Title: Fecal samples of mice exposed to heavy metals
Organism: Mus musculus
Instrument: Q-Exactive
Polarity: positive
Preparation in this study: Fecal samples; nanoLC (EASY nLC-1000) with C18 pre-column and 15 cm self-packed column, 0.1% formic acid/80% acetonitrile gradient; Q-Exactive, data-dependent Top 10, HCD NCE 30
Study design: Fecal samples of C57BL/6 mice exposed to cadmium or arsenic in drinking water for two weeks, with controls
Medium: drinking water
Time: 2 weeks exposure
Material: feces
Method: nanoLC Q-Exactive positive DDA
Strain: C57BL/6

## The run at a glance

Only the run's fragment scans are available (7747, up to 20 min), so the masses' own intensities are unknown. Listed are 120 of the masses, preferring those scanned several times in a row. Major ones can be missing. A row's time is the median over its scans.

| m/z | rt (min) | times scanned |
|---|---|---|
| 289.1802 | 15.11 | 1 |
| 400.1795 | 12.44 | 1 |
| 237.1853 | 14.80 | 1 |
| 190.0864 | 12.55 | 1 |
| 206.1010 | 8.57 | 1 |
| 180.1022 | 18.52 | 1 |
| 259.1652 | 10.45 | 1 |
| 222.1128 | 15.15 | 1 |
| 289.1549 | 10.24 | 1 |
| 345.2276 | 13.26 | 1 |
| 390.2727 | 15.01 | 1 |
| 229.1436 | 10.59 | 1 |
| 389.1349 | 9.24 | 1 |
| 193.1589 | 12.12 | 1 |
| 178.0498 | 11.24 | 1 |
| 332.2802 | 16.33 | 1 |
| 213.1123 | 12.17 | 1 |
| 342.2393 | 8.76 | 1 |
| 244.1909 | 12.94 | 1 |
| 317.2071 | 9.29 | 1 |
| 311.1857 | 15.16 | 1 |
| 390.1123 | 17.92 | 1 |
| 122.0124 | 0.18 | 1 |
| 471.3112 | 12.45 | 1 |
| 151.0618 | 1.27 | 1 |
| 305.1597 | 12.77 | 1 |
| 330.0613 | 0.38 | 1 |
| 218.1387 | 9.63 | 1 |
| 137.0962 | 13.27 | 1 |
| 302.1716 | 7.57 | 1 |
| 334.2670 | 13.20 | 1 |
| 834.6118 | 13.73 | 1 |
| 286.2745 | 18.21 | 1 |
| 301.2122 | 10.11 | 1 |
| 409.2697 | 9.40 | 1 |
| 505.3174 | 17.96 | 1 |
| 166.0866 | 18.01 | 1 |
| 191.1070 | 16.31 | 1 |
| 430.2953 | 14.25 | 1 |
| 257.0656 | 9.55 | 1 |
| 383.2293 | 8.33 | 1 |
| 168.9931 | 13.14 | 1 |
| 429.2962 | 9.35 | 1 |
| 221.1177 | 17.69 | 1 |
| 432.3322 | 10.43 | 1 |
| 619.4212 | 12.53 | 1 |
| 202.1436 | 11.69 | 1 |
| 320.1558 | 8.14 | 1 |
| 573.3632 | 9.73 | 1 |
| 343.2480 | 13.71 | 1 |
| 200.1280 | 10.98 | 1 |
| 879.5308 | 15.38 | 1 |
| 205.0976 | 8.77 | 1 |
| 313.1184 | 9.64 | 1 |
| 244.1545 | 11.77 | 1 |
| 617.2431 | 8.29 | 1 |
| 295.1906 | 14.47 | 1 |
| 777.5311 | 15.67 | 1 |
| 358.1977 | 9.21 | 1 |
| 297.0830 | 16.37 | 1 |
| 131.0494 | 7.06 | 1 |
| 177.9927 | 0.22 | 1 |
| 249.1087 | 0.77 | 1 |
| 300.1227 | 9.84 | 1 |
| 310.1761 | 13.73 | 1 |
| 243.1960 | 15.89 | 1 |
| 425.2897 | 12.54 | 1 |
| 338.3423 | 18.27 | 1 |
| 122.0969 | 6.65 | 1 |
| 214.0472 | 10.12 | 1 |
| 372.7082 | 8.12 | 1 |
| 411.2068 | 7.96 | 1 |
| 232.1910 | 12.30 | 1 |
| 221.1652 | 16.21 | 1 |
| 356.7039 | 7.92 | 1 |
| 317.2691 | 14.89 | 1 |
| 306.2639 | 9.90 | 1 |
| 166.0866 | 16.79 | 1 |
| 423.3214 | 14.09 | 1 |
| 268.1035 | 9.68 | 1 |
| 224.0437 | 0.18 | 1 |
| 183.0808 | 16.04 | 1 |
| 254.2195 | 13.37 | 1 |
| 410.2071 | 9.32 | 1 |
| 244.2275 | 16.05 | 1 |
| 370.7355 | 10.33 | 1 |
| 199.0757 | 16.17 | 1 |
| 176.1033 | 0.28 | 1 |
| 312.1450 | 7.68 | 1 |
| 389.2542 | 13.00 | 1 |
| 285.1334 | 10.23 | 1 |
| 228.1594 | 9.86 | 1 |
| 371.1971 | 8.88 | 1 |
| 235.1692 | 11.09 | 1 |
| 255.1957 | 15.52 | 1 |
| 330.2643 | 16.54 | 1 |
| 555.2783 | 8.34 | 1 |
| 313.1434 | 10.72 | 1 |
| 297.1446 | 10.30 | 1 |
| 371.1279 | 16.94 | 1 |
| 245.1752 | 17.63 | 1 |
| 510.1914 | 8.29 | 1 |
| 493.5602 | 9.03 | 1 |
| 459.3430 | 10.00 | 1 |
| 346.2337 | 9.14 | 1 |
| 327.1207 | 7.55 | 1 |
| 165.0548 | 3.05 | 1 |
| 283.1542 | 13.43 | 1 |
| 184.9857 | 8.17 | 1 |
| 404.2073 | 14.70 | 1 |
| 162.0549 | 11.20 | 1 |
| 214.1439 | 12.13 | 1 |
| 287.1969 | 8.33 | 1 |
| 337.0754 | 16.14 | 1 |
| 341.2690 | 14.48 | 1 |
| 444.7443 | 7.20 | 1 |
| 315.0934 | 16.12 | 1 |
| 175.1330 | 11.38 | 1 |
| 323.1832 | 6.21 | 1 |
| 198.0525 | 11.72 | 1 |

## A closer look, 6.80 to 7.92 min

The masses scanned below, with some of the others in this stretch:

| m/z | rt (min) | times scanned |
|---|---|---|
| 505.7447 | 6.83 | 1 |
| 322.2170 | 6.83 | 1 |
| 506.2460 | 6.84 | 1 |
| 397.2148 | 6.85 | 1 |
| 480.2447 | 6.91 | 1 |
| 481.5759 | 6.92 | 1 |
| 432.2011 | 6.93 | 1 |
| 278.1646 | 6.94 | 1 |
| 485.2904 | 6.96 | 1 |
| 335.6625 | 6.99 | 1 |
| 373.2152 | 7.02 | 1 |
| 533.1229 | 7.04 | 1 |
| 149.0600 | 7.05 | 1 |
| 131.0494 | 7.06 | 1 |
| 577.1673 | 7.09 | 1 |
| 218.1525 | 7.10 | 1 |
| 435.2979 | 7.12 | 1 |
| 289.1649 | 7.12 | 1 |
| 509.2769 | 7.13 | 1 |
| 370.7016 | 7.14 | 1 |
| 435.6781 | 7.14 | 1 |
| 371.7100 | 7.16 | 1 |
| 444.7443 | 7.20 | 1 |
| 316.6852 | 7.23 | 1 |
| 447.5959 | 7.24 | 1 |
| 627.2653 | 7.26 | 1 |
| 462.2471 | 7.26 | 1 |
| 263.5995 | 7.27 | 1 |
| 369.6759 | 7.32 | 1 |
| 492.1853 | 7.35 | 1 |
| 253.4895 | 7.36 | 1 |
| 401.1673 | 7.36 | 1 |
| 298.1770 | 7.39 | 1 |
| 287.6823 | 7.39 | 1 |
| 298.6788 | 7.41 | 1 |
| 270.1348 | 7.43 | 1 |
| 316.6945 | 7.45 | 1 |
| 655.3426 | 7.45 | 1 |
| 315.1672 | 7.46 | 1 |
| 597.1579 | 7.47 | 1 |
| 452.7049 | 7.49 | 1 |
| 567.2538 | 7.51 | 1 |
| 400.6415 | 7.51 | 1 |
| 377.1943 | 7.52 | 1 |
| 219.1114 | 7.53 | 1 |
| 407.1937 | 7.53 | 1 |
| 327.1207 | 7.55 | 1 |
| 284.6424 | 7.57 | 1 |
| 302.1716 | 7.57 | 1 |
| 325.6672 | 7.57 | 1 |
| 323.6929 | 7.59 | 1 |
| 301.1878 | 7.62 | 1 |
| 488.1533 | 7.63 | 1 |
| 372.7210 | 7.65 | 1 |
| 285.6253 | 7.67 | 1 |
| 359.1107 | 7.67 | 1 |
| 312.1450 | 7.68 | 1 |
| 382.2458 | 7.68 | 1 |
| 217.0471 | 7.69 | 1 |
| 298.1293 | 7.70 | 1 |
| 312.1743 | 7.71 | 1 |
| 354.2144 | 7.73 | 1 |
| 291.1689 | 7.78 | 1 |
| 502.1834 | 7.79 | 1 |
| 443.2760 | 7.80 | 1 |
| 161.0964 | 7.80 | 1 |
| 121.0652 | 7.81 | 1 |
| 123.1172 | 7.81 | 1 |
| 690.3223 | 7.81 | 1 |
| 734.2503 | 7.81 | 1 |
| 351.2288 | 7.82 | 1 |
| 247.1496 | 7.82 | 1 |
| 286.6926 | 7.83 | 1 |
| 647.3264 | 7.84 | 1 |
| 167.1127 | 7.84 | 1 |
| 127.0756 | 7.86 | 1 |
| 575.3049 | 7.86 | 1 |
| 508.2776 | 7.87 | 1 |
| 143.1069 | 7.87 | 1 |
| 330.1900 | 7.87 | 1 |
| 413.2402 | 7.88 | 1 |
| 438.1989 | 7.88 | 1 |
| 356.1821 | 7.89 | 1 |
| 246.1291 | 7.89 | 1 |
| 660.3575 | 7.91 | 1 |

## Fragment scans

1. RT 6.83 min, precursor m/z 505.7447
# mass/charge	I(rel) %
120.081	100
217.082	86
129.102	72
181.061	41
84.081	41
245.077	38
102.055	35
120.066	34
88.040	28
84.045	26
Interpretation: Fragments with one fitting formula: 120.081 C8H10N+, 120.066 C4H10NO3+, 102.055 C4H8NO2+, 88.040 C3H6NO2+, 84.081 C5H10N+, 84.045 C4H6NO+.

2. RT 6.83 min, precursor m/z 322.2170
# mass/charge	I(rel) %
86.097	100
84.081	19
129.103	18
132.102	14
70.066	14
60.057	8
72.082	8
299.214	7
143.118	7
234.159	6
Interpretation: Tentative formulas, best first: C22H28NO+, score 0.85. The first would be C22H27NO as [M+H]+. Assuming C22H28NO+: assigned ions: 86.097 C5H12N+, 84.081 C5H10N+, 72.082 C4H10N+, 70.066 C4H8N+.

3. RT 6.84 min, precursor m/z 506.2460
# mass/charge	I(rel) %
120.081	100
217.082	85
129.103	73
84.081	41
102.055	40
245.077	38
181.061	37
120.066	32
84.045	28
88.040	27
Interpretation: Fragments with one fitting formula: 120.081 C8H10N+, 120.066 C4H10NO3+, 102.055 C4H8NO2+, 88.040 C3H6NO2+, 84.081 C5H10N+, 84.045 C4H6NO+.

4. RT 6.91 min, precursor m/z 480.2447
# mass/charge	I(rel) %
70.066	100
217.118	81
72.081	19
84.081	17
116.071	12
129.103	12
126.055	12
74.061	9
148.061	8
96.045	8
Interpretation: Fragments with one fitting formula: 116.071 C5H10NO2+, 96.045 C5H6NO+, 84.081 C5H10N+, 74.061 C3H8NO+, 72.081 C4H10N+, 70.066 C4H8N+.

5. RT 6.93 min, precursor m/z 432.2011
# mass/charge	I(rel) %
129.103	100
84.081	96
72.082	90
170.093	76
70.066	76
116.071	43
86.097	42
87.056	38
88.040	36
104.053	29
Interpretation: Fragments with one fitting formula: 170.093 C7H12N3O2+, 116.071 C5H10NO2+, 88.040 C3H6NO2+, 87.056 C3H7N2O+, 86.097 C5H12N+, 84.081 C5H10N+, 72.082 C4H10N+, 70.066 C4H8N+.

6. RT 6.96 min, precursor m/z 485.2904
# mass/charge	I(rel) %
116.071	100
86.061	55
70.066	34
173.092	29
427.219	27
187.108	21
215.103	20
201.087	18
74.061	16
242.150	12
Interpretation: Fragments with one fitting formula: 173.092 C7H13N2O3+, 116.071 C5H10NO2+, 86.061 C4H8NO+, 74.061 C3H8NO+, 70.066 C4H8N+.

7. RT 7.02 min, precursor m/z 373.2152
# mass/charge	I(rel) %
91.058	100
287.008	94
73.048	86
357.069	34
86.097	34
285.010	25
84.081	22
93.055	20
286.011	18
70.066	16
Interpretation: Fragments with one fitting formula: 93.055 C3H9O3+, 86.097 C5H12N+, 84.081 C5H10N+, 70.066 C4H8N+.

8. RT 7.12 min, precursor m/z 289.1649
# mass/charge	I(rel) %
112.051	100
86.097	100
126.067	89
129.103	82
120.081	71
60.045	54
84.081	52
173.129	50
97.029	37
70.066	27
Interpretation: Fragments with one fitting formula: 126.067 C5H8N3O+, 120.081 C8H10N+, 112.051 C4H6N3O+, 97.029 C5H5O2+, 86.097 C5H12N+, 84.081 C5H10N+, 70.066 C4H8N+, 60.045 C2H6NO+.

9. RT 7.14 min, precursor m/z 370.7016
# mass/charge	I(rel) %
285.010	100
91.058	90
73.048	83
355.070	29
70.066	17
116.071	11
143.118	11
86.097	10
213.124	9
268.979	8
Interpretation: Fragments with one fitting formula: 116.071 C5H10NO2+, 86.097 C5H12N+, 70.066 C4H8N+.

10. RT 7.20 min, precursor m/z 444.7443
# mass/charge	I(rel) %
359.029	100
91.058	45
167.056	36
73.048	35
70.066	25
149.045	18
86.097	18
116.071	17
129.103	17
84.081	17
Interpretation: Fragments with one fitting formula: 116.071 C5H10NO2+, 86.097 C5H12N+, 84.081 C5H10N+, 70.066 C4H8N+.

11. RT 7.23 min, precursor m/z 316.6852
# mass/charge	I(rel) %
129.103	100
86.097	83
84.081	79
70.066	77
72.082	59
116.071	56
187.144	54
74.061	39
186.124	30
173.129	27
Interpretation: Fragments with one fitting formula: 116.071 C5H10NO2+, 86.097 C5H12N+, 84.081 C5H10N+, 74.061 C3H8NO+, 72.082 C4H10N+, 70.066 C4H8N+.

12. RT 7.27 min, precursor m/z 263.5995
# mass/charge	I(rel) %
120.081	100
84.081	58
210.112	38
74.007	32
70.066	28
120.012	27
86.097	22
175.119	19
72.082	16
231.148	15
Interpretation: Unassigned.

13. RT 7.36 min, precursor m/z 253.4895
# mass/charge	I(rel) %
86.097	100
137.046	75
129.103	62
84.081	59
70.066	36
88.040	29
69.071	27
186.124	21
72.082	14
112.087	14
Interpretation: Unassigned.

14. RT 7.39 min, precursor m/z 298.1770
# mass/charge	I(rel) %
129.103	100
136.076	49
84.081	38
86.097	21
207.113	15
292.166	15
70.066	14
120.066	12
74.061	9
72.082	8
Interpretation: Neutral losses: C3H9NO2 to 207.113. Tentative formulas, best first: C14H24N3O4+, score 0.61. The first would be C14H23N3O4 as [M+H]+. Assuming C14H24N3O4+: fragment formulas: 207.113 C11H15N2O2+, 136.076 C8H10NO+, 129.103 C6H13N2O+, 120.066 C4H10NO3+, 86.097 C5H12N+, 84.081 C5H10N+, 74.061 C3H8NO+, 72.082 C4H10N+, 70.066 C4H8N+.

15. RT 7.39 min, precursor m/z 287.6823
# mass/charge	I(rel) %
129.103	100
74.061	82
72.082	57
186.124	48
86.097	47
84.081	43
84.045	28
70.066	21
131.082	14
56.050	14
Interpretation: Fragments with one fitting formula: 86.097 C5H12N+, 84.081 C5H10N+, 84.045 C4H6NO+, 74.061 C3H8NO+, 72.082 C4H10N+, 70.066 C4H8N+, 56.050 C3H6N+.

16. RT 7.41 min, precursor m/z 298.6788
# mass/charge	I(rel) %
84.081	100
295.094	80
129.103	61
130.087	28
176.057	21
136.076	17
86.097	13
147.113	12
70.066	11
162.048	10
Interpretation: Fragments with one fitting formula: 86.097 C5H12N+, 84.081 C5H10N+, 70.066 C4H8N+.

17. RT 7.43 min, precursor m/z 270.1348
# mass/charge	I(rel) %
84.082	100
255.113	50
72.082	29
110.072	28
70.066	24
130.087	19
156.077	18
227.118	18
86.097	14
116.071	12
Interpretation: Fragments with one fitting formula: 116.071 C5H10NO2+, 110.072 C5H8N3+, 86.097 C5H12N+, 84.082 C5H10N+, 72.082 C4H10N+, 70.066 C4H8N+.

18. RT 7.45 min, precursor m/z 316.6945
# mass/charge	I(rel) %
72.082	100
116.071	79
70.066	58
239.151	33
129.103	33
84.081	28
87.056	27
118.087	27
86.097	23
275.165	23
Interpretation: Fragments with one fitting formula: 116.071 C5H10NO2+, 87.056 C3H7N2O+, 86.097 C5H12N+, 84.081 C5H10N+, 72.082 C4H10N+, 70.066 C4H8N+.

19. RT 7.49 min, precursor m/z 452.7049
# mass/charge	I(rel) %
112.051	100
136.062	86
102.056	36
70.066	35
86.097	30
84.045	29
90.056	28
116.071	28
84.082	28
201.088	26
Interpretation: Fragments with one fitting formula: 116.071 C5H10NO2+, 112.051 C4H6N3O+, 102.056 C4H8NO2+, 90.056 C3H8NO2+, 86.097 C5H12N+, 84.082 C5H10N+, 84.045 C4H6NO+, 70.066 C4H8N+.

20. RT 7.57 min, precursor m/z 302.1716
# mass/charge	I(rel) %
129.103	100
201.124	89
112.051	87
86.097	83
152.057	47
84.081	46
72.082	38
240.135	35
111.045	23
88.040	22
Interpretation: Ion formula C13H24N3O5+; adduct and structure open. Estimated probability 0.99.
Peak assignments: m/z 240.135 C11H18N3O3+ (loss of C2H6O2); m/z 201.124 C9H17N2O3+ (loss of C4H7NO2); m/z 152.057 C4H10NO5+ (loss of C9H14N2); m/z 129.103 C6H13N2O+ (loss of C7H11NO4); m/z 112.051 C4H6N3O+ (loss of C9H18O4); m/z 111.045 C6H7O2+ (loss of C7H17N3O3); m/z 88.040 C3H6NO2+; m/z 86.097 C5H12N+; m/z 84.081 C5H10N+; m/z 72.082 C4H10N+

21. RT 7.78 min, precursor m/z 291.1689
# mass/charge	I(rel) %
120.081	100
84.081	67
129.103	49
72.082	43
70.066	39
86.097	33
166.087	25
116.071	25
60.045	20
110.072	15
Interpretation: Fragments with one fitting formula: 120.081 C8H10N+, 116.071 C5H10NO2+, 110.072 C5H8N3+, 86.097 C5H12N+, 84.081 C5H10N+, 72.082 C4H10N+, 70.066 C4H8N+, 60.045 C2H6NO+.

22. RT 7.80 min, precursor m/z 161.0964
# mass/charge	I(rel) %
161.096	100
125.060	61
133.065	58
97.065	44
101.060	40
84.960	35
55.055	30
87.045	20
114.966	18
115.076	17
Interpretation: Best ion formula, uncertain: C11H13O+.

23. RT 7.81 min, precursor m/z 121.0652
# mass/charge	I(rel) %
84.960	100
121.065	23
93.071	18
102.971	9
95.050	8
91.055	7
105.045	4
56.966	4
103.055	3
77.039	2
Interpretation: Ion formula C8H9O+; adduct and structure open. Possibly formed in the source. Some main peaks are unassigned, so the spectrum may be mixed.

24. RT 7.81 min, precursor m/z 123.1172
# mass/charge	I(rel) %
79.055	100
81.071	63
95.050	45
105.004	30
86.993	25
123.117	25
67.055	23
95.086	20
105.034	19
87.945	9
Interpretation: Ion formula C9H15+; adduct and structure open. A better scan would help confirm this. Estimated probability 0.96.
Peak assignments: m/z 123.117 C9H15+ (precursor); m/z 95.086 C7H11+ (loss of C2H4); m/z 81.071 C6H9+ (loss of C3H6); m/z 79.055 C6H7+ (loss of C3H8); m/z 67.055 C5H7+ (loss of C4H8)

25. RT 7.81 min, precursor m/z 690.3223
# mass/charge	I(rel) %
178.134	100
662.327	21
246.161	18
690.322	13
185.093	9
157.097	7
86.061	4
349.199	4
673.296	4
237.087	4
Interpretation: Neutral losses: CO to 662.327.

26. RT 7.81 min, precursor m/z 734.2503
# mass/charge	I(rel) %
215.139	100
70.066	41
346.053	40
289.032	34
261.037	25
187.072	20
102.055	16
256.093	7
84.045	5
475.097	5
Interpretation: Fragments with one fitting formula: 102.055 C4H8NO2+, 70.066 C4H8N+.

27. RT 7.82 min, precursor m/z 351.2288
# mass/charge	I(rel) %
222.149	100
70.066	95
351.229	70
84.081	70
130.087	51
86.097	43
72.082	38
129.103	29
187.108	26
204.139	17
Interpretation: Likely formula C19H30N2O4 ([M+H]+, ion C19H31N2O4+). Estimated probability 0.74.
Peak assignments: m/z 351.229 C19H31N2O4+ (precursor); m/z 222.149 C13H20NO2+ (loss of C6H11NO2); m/z 204.139 C13H18NO+ (loss of C6H13NO3); m/z 187.108 C8H15N2O3+ (loss of C11H16O); m/z 130.087 C6H12NO2+; m/z 129.103 C6H13N2O+; m/z 86.097 C5H12N+; m/z 84.081 C5H10N+; m/z 72.082 C4H10N+; m/z 70.066 C4H8N+

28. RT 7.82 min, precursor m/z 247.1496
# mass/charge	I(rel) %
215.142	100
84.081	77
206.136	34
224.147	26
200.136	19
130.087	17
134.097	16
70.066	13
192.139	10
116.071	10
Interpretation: Fragments with one fitting formula: 116.071 C5H10NO2+, 84.081 C5H10N+, 70.066 C4H8N+.

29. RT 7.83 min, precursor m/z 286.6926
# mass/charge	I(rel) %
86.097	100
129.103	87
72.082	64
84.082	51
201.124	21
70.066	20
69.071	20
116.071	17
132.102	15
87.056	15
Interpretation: Fragments with one fitting formula: 86.097 C5H12N+, 84.082 C5H10N+, 72.082 C4H10N+, 70.066 C4H8N+, 69.071 C5H9+.

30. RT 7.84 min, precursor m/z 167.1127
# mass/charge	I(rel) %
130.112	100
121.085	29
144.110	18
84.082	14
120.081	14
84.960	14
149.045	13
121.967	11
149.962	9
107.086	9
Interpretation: No confident match or formula.

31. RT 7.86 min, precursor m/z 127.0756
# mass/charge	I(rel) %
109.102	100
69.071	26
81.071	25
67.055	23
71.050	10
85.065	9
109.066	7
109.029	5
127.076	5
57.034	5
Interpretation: Likely formula C7H10O2 ([M+H]+, ion C7H11O2+). Some main peaks are unassigned, so the spectrum may be mixed.

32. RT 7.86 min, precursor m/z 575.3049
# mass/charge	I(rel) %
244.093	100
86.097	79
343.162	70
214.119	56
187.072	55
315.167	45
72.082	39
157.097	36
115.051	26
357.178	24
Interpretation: Best ion formula, uncertain: C24H43N6O10+. Estimated probability 0.57.
Peak assignments: m/z 244.093 C9H14N3O5+; m/z 214.119 C9H16N3O3+; m/z 187.072 C7H11N2O4+; m/z 157.097 C7H13N2O2+; m/z 115.051 C4H7N2O2+; m/z 86.097 C5H12N+; m/z 72.082 C4H10N+

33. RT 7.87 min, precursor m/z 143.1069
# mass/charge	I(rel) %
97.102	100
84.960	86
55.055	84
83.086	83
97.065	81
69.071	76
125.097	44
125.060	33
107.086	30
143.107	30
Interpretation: Likely formula C8H14O2 ([M+H]+, ion C8H15O2+). Estimated probability 0.84.
Peak assignments: m/z 143.107 C8H15O2+ (precursor); m/z 125.097 C8H13O+ (loss of H2O); m/z 107.086 C8H11+ (loss of 2 H2O); m/z 97.102 C7H13+ (loss of CH2O2); m/z 97.065 C6H9O+ (loss of C2H6O); m/z 83.086 C6H11+ (loss of C2H4O2); m/z 69.071 C5H9+ (loss of C3H6O2); m/z 55.055 C4H7+ (loss of C4H8O2)

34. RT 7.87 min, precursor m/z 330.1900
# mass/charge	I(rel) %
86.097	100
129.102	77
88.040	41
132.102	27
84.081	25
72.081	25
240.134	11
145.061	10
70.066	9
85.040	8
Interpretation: Fragments with one fitting formula: 88.040 C3H6NO2+, 86.097 C5H12N+, 85.040 C3H5N2O+, 84.081 C5H10N+, 72.081 C4H10N+, 70.066 C4H8N+.

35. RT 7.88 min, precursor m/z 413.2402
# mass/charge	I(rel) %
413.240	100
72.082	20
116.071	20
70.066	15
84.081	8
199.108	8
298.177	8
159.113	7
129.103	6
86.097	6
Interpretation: Fragments with one fitting formula: 116.071 C5H10NO2+, 86.097 C5H12N+, 84.081 C5H10N+, 72.082 C4H10N+, 70.066 C4H8N+. Tentative formulas, best first: C19H33N4O6+, score 0.44.

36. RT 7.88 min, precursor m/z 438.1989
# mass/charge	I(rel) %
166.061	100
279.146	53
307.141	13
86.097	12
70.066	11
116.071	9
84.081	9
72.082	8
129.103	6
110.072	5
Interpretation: Fragments with one fitting formula: 116.071 C5H10NO2+, 86.097 C5H12N+, 84.081 C5H10N+, 72.082 C4H10N+, 70.066 C4H8N+.

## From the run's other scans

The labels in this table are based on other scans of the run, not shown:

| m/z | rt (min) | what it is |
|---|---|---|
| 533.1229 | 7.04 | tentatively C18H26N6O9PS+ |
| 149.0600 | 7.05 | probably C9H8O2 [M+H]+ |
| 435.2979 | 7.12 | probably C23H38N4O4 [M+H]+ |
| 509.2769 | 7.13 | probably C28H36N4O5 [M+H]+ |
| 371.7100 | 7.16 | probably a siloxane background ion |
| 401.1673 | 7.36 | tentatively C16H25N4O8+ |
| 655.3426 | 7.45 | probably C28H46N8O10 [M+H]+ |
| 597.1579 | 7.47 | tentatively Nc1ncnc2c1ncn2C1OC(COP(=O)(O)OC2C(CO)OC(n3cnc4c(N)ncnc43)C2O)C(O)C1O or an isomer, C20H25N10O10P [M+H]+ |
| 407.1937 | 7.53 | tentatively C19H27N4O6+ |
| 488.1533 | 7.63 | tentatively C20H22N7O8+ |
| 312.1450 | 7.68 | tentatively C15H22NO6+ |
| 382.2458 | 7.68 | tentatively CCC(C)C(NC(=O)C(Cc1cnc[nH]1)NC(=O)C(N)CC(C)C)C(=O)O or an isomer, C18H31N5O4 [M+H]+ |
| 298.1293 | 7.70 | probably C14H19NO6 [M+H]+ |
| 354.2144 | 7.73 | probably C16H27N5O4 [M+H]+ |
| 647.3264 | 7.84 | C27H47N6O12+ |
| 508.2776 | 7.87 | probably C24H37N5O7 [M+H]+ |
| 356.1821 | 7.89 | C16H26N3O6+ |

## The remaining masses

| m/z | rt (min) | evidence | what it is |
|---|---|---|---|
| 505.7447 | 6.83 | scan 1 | not assigned |
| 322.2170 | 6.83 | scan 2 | not assigned |
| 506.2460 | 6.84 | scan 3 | not assigned |
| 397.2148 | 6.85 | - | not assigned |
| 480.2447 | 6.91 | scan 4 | not assigned |
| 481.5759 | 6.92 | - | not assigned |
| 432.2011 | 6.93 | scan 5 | not assigned |
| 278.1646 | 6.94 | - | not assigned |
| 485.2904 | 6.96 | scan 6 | not assigned |
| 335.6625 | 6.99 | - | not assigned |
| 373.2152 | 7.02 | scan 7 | not assigned |
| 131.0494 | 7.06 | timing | probably [M+H-H2O]+ of the molecule that gives 149.0600 (C9H8O2) |
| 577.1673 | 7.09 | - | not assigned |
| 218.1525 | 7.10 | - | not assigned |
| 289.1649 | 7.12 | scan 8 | not assigned |
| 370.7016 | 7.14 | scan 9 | not assigned |
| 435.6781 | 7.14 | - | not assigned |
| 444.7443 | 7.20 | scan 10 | not assigned |
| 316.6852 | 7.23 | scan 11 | not assigned |
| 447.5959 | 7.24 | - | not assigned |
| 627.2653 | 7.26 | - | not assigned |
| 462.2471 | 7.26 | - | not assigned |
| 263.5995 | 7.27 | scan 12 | not assigned |
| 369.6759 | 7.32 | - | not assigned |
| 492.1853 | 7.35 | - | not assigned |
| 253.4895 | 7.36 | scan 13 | not assigned |
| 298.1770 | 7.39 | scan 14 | not assigned |
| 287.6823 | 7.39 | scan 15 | not assigned |
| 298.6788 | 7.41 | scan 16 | not assigned |
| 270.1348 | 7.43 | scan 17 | not assigned |
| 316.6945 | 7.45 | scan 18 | not assigned |
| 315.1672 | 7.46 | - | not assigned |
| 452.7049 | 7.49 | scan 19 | not assigned |
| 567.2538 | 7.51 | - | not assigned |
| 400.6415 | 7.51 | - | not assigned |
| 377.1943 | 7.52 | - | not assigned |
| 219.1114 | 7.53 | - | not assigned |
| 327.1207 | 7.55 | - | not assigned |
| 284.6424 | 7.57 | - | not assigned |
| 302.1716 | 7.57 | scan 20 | C13H24N3O5+ |
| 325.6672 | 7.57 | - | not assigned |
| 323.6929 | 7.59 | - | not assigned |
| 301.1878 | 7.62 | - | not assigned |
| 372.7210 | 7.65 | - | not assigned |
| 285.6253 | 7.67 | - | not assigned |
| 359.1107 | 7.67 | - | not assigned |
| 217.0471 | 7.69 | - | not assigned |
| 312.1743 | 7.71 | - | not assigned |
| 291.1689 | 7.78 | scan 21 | not assigned |
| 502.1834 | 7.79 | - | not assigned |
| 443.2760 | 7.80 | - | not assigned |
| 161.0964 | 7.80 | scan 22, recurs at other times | tentatively C11H13O+ (perhaps background, or a peak's tail) |
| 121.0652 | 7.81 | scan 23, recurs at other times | probably C8H9O+ (the spectrum may be mixed) (perhaps background, or a peak's tail) |
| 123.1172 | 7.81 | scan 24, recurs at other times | probably C9H15+ (perhaps background, or a peak's tail) |
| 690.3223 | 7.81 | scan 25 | not assigned |
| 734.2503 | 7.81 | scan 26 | not assigned |
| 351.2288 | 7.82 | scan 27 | probably C19H30N2O4 [M+H]+ |
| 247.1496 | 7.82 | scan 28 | not assigned |
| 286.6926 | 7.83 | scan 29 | not assigned |
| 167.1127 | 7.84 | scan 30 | not assigned |
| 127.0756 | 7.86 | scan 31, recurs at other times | probably C7H10O2 [M+H]+ (the spectrum may be mixed) (perhaps background, or a peak's tail) |
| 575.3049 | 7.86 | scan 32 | tentatively C24H43N6O10+ |
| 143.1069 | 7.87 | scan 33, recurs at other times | probably C8H14O2 [M+H]+ (perhaps background, or a peak's tail) |
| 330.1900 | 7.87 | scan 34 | not assigned |
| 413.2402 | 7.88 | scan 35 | not assigned |
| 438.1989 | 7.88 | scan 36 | not assigned |
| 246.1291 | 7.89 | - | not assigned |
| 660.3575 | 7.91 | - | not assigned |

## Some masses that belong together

- At 7.05 min, 2 masses probably come from one molecule, C9H8O2: 149.0600 [M+H]+ and 131.0494 [M+H-H2O]+.